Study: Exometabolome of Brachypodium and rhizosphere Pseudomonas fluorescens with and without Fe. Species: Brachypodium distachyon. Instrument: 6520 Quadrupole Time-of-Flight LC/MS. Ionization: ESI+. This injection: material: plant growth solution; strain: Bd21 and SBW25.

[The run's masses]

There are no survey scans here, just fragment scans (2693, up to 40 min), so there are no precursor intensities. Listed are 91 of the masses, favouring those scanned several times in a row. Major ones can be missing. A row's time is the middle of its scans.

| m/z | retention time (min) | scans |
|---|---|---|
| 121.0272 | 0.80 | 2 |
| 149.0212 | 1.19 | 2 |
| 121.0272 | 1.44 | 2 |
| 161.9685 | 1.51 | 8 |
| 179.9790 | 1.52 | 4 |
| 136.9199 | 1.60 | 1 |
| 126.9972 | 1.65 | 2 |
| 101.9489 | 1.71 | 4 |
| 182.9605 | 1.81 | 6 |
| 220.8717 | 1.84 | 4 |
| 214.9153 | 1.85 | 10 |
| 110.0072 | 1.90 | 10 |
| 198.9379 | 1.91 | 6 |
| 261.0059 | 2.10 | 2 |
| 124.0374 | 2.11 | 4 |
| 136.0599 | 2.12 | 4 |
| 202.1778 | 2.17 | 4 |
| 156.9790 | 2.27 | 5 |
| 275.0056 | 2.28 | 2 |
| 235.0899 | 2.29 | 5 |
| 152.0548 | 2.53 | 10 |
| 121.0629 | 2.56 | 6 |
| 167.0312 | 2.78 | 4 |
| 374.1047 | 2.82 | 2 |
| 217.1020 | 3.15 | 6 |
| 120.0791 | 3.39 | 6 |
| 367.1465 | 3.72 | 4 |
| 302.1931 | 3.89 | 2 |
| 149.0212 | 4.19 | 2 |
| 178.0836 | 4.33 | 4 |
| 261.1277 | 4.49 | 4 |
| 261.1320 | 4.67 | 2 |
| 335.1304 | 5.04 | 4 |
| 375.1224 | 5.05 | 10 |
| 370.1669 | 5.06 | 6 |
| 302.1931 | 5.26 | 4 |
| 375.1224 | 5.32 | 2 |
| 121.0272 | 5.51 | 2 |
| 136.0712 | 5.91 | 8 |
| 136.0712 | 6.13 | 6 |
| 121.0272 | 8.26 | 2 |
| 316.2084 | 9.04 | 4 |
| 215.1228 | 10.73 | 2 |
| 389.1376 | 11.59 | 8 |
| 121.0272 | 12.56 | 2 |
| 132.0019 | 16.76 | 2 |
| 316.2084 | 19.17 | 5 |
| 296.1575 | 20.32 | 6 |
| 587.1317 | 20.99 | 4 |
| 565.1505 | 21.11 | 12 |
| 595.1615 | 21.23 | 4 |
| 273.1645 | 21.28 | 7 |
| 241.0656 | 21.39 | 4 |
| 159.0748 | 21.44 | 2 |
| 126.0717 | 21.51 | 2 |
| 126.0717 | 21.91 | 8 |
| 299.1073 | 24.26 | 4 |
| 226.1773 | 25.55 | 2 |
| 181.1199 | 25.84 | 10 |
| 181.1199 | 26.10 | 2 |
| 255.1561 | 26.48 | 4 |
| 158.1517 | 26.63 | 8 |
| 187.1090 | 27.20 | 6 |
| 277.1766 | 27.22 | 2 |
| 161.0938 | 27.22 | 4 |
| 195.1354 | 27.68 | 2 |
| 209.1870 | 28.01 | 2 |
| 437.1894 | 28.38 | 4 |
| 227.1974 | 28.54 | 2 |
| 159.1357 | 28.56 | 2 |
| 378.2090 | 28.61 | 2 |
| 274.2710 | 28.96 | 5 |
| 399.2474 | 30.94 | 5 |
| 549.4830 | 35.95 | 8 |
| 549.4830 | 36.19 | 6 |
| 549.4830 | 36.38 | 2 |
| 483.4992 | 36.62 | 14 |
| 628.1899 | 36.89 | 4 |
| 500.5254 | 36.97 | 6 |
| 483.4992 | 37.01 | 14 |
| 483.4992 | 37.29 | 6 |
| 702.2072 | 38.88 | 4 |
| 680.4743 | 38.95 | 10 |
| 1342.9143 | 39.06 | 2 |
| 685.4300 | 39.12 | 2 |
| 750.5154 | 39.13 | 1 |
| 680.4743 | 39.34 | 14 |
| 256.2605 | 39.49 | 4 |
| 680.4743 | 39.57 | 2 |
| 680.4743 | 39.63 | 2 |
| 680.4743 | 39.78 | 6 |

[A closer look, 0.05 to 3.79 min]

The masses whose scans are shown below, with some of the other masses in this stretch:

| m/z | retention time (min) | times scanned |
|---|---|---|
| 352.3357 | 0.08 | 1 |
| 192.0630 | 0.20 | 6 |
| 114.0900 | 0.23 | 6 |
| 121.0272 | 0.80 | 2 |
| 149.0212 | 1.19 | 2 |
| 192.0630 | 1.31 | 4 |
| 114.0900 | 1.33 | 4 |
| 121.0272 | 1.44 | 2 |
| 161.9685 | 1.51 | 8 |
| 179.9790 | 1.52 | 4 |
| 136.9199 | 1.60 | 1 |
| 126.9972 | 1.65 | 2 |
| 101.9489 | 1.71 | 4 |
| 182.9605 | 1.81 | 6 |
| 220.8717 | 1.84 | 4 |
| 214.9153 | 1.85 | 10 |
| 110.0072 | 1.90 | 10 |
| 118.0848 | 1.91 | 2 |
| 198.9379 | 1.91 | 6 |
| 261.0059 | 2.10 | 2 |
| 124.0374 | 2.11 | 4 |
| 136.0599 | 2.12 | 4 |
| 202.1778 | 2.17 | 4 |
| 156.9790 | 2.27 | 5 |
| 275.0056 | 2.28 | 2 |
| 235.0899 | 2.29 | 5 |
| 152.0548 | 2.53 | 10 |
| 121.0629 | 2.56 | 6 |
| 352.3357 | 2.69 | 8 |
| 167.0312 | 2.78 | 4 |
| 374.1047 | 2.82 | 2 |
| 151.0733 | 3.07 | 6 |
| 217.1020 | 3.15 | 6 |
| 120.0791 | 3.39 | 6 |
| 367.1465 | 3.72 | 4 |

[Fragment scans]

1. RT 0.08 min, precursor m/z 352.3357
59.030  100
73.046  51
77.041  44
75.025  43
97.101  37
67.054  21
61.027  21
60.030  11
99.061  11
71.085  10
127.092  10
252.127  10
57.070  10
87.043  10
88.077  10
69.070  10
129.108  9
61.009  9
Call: Fragments with one fitting formula: 97.101 C7H13+, 87.043 C4H7O2+, 71.085 C5H11+, 69.070 C5H9+, 67.054 C5H7+, 61.027 C2H5O2+, 57.070 C4H9+.

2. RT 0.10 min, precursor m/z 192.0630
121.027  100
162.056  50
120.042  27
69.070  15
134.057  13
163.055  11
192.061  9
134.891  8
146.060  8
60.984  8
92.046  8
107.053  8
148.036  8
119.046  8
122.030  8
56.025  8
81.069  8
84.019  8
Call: Best ion formula, uncertain: C10H10NO3+. A better scan would help confirm this.

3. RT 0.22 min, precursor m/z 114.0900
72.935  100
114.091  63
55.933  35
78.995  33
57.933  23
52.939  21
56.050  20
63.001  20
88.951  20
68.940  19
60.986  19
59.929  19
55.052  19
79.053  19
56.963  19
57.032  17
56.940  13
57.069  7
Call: Composition C6H12NO+; not identified further. A better scan would help confirm this. Much of the strong signal is not assigned to this ion.

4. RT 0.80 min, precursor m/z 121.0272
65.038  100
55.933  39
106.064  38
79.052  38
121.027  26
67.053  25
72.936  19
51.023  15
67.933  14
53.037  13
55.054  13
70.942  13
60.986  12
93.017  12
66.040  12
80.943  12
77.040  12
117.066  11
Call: C7H5O2+; most likely C7H4O2 as [M+H]+. No structure assigned. Much of the strong signal is not assigned to this ion.

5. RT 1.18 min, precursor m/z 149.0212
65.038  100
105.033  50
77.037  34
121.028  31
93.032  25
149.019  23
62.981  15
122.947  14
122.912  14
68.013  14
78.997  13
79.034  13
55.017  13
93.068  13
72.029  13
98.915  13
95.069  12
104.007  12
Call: Best ion formula, uncertain: C8H5O3+. A better scan would help confirm this. (p = 0.70).
Fragment ions:
65.038 = C5H5+ (loss of C3O3)
77.037 = C6H5+ (loss of C2O3)
93.032 = C6H5O+ (loss of C2O2)
105.033 = C7H5O+ (loss of CO2)
121.028 = C7H5O2+ (loss of CO)

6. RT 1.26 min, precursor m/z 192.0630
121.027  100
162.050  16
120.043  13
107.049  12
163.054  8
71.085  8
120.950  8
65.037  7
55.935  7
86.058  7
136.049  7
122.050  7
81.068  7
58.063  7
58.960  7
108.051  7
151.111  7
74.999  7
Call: Best ion formula, uncertain: C10H10NO3+. (p = 0.59).
Fragment ions:
65.037 = C5H5+
107.049 = C7H7O+ (loss of C3H3NO2)
120.043 = C7H6NO+ (loss of C3H4O2)
121.027 = C7H5O2+ (loss of C3H5NO)

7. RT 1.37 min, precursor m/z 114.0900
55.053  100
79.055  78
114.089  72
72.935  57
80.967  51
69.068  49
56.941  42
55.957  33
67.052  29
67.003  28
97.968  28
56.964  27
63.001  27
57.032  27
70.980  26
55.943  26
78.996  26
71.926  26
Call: Best ion formula, uncertain: C6H12NO+. Much of the strong signal is not assigned to this ion.

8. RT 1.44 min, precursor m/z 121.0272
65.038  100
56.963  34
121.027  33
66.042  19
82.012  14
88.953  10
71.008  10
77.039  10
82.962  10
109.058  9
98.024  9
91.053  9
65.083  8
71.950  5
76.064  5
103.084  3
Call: Best ion formula, uncertain: C7H5O2+. (p = 0.77).
Fragment ions:
65.038 = C5H5+ (loss of C2O2)
77.039 = C6H5+ (loss of CO2)
121.027 = C7H5O2+ precursor

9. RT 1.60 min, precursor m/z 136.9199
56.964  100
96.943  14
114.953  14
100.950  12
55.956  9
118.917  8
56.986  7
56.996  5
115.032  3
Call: Likely inorganic or metal-containing ion. (p = 0.80)

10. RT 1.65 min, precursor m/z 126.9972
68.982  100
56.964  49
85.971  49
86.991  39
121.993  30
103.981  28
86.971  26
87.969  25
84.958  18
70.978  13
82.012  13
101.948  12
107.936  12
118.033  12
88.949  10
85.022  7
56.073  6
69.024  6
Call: Likely inorganic or metal-containing ion. (p = 0.80)

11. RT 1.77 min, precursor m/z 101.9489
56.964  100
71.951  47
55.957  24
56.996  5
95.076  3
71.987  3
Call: Likely inorganic or metal-containing ion. (p = 0.80)

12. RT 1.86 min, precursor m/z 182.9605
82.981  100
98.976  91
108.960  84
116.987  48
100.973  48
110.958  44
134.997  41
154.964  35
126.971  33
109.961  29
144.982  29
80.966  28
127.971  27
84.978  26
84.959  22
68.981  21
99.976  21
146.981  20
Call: Likely inorganic or metal-containing ion. A better scan would help confirm this. (p = 0.78)

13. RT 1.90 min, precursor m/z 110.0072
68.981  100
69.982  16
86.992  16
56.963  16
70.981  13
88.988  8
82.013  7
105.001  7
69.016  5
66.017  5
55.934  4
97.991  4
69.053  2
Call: Likely magnesium adduct ion: MgC3H4NO2+. A better scan would help confirm this. (p = 0.71)

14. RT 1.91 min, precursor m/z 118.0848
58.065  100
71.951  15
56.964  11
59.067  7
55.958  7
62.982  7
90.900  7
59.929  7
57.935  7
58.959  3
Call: Best ion formula, uncertain: C5H12NO2+. (p = 0.66).
Fragment ions:
58.065 = C3H8N+ (loss of C2H4O2)

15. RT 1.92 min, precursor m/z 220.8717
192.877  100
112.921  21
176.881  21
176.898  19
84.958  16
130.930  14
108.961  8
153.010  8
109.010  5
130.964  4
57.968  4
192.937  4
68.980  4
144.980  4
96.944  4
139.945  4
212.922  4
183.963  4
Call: Best ion formula, uncertain: C4HCl4O2+. (p = 0.54).
Fragment ions:
176.881 = C3HCl4+ (loss of CO2)
192.877 = C3HCl4O+ (loss of CO)

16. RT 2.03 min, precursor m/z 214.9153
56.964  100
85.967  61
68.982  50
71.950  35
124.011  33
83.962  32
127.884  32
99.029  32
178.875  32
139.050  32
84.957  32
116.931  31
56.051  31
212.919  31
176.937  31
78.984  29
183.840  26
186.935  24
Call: Likely inorganic or metal-containing ion. A better scan would help confirm this. (p = 0.78)

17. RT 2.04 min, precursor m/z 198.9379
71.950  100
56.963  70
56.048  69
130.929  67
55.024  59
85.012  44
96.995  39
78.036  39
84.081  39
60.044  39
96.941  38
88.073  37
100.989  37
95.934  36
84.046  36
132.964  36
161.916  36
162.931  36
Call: Likely inorganic or metal-containing ion. A better scan would help confirm this. (p = 0.78)

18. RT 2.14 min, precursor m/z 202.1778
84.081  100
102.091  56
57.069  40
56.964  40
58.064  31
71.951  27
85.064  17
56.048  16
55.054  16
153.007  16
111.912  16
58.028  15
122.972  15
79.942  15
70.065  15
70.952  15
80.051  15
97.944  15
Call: C11H24NO2+; most likely C11H23NO2 as [M+H]+. No structure assigned. (p = 0.77).
Fragment ions:
55.054 = C4H7+
56.048 = C3H6N+
57.069 = C4H9+
58.028 = C2H4NO+
58.064 = C3H8N+
70.065 = C4H8N+
84.081 = C5H10N+
85.064 = C5H9O+
102.091 = C5H12NO+

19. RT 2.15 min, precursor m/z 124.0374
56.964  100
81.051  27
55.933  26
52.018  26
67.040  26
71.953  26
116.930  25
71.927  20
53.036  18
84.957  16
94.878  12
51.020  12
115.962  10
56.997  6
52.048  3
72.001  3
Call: Composition C6H6NO2+; not identified further. A better scan would help confirm this. Much of the strong signal is not assigned to this ion.

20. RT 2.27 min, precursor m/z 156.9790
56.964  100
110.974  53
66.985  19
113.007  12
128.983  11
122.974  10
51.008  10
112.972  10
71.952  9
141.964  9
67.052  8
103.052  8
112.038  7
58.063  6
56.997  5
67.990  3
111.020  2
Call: Best ion formula, uncertain: C2H5O6S+. Much of the strong signal is not assigned to this ion.

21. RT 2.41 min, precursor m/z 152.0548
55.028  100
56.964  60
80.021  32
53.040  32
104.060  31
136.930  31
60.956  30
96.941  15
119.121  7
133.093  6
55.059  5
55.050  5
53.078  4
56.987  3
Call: Composition C5H6N5O+; not identified further. A better scan would help confirm this. Much of the strong signal is not assigned to this ion.

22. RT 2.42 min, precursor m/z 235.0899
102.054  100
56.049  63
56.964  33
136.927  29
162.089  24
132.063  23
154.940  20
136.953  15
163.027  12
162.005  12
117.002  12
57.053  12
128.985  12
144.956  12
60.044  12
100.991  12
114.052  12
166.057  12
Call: Tentatively Ethylenediaminetriacetic acid, O=C(O)CNCCN(CC(=O)O)CC(=O)O (C8H14N2O6, [M+H]+).

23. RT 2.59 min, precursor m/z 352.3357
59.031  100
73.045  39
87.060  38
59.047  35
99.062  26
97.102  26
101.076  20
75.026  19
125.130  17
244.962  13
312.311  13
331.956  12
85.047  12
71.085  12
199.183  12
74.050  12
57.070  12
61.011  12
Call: Fragments with one fitting formula: 71.085 C5H11+, 57.070 C4H9+.

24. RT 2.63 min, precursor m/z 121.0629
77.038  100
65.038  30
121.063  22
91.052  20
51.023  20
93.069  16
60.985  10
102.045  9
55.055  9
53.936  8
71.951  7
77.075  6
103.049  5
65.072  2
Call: Composition C8H9O+; not identified further. (p = 0.99).
Fragment ions:
51.023 = C4H3+ (loss of C4H6O)
65.038 = C5H5+ (loss of C3H4O)
77.038 = C6H5+ (loss of C2H4O)
93.069 = C7H9+ (loss of CO)
121.063 = C8H9O+ precursor

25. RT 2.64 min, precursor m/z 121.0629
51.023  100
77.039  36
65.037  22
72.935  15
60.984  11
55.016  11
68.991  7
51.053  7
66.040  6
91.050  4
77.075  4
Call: Best ion formula, uncertain: C8H9O+. (p = 0.81).
Fragment ions:
51.023 = C4H3+ (loss of C4H6O)
55.016 = C3H3O+ (loss of C5H6)

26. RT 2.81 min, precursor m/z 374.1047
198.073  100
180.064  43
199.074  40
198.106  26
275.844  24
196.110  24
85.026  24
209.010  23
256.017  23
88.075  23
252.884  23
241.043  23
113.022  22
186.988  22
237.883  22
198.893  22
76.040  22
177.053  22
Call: Best ion formula, uncertain: C15H20NO10+. A better scan would help confirm this.

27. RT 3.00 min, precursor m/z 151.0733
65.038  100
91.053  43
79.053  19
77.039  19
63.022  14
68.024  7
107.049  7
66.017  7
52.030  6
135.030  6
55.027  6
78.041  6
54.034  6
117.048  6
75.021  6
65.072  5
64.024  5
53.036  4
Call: Composition C9H11O2+; not identified further. (p = 0.94).
Fragment ions:
63.022 = C5H3+ (loss of C4H8O2)
65.038 = C5H5+ (loss of C4H6O2)
77.039 = C6H5+ (loss of C3H6O2)
79.053 = C6H7+ (loss of C3H4O2)
91.053 = C7H7+ (loss of C2H4O2)
107.049 = C7H7O+ (loss of C2H4O)

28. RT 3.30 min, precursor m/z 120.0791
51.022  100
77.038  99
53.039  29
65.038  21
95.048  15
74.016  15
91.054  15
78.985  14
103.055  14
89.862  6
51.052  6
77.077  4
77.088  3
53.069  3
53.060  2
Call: Composition C8H10N+; not identified further. (p = 1.00). Class: Benzene and substituted derivatives.
Fragment ions:
51.022 = C4H3+ (loss of C4H7N)
53.039 = C4H5+ (loss of C4H5N)
65.038 = C5H5+ (loss of C3H5N)
77.038 = C6H5+ (loss of C2H5N)
91.054 = C7H7+ (loss of CH3N)

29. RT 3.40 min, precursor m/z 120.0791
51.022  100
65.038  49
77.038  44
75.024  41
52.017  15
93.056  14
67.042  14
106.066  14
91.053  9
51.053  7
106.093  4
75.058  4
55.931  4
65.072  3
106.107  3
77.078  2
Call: Composition C8H10N+; not identified further. (p = 0.92).
Fragment ions:
51.022 = C4H3+ (loss of C4H7N)
52.017 = C3H2N+ (loss of C5H8)
65.038 = C5H5+ (loss of C3H5N)
77.038 = C6H5+ (loss of C2H5N)
91.053 = C7H7+ (loss of CH3N)
93.056 = C6H7N+•

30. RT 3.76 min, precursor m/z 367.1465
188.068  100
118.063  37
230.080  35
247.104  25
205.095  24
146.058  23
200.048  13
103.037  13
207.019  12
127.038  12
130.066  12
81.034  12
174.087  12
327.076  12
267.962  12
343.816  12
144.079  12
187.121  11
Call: C17H23N2O7+; most likely C17H22N2O7 as [M+H]+. No structure assigned. (p = 0.82).
Fragment ions:
103.037 = C4H7O3+
127.038 = C6H7O3+
144.079 = C10H10N+
146.058 = C9H8NO+
187.121 = C12H15N2+
188.068 = C11H10NO2+
205.095 = C11H13N2O2+
230.080 = C13H12NO3+
247.104 = C13H15N2O3+

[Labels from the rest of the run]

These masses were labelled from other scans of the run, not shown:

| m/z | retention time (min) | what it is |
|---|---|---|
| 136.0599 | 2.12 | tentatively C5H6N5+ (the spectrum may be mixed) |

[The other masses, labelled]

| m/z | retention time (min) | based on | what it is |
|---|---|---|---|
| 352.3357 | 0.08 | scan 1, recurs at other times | unassigned (perhaps background, or a peak's tail) |
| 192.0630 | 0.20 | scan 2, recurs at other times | tentatively C10H10NO3+ (perhaps background, or a peak's tail) |
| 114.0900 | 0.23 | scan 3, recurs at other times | probably C6H12NO+ (the spectrum may be mixed) (perhaps background, or a peak's tail) |
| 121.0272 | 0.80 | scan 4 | probably C7H4O2 [M+H]+ (the spectrum may be mixed) |
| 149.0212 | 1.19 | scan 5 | tentatively C8H5O3+ |
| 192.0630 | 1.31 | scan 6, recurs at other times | tentatively C10H10NO3+ (perhaps background, or a peak's tail) |
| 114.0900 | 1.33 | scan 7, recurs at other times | tentatively C6H12NO+ (the spectrum may be mixed) (perhaps background, or a peak's tail) |
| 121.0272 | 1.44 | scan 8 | tentatively C7H5O2+ |
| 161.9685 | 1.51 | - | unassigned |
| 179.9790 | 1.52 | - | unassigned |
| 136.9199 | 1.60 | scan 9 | probably an inorganic or metal-containing ion |
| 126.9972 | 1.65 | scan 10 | probably an inorganic or metal-containing ion |
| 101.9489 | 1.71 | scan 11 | probably an inorganic or metal-containing ion |
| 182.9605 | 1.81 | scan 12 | probably an inorganic or metal-containing ion |
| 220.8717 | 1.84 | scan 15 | tentatively C4HCl4O2+ |
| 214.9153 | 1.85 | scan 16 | probably an inorganic or metal-containing ion |
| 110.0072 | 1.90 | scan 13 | probably a magnesium adduct ion |
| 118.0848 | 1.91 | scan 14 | tentatively C5H12NO2+ |
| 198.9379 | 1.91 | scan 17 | probably an inorganic or metal-containing ion |
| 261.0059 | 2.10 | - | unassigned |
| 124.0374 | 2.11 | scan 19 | probably C6H6NO2+ (the spectrum may be mixed) |
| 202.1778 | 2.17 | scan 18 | probably C11H23NO2 [M+H]+ |
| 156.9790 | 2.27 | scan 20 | tentatively C2H5O6S+ (the spectrum may be mixed) |
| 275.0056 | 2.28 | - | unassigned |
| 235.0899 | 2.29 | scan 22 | tentatively Ethylenediaminetriacetic acid, C8H14N2O6 [M+H]+ |
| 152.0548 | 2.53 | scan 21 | probably C5H6N5O+ (the spectrum may be mixed) |
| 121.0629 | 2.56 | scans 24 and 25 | C8H9O+ |
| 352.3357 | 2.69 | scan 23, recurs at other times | unassigned (perhaps background, or a peak's tail) |
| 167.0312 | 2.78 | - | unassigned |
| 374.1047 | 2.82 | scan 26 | tentatively C15H20NO10+ |
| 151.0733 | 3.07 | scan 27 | C9H11O2+ |
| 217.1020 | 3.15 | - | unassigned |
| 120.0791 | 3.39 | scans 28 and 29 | C8H10N+ |
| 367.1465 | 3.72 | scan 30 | probably C17H22N2O7 [M+H]+ |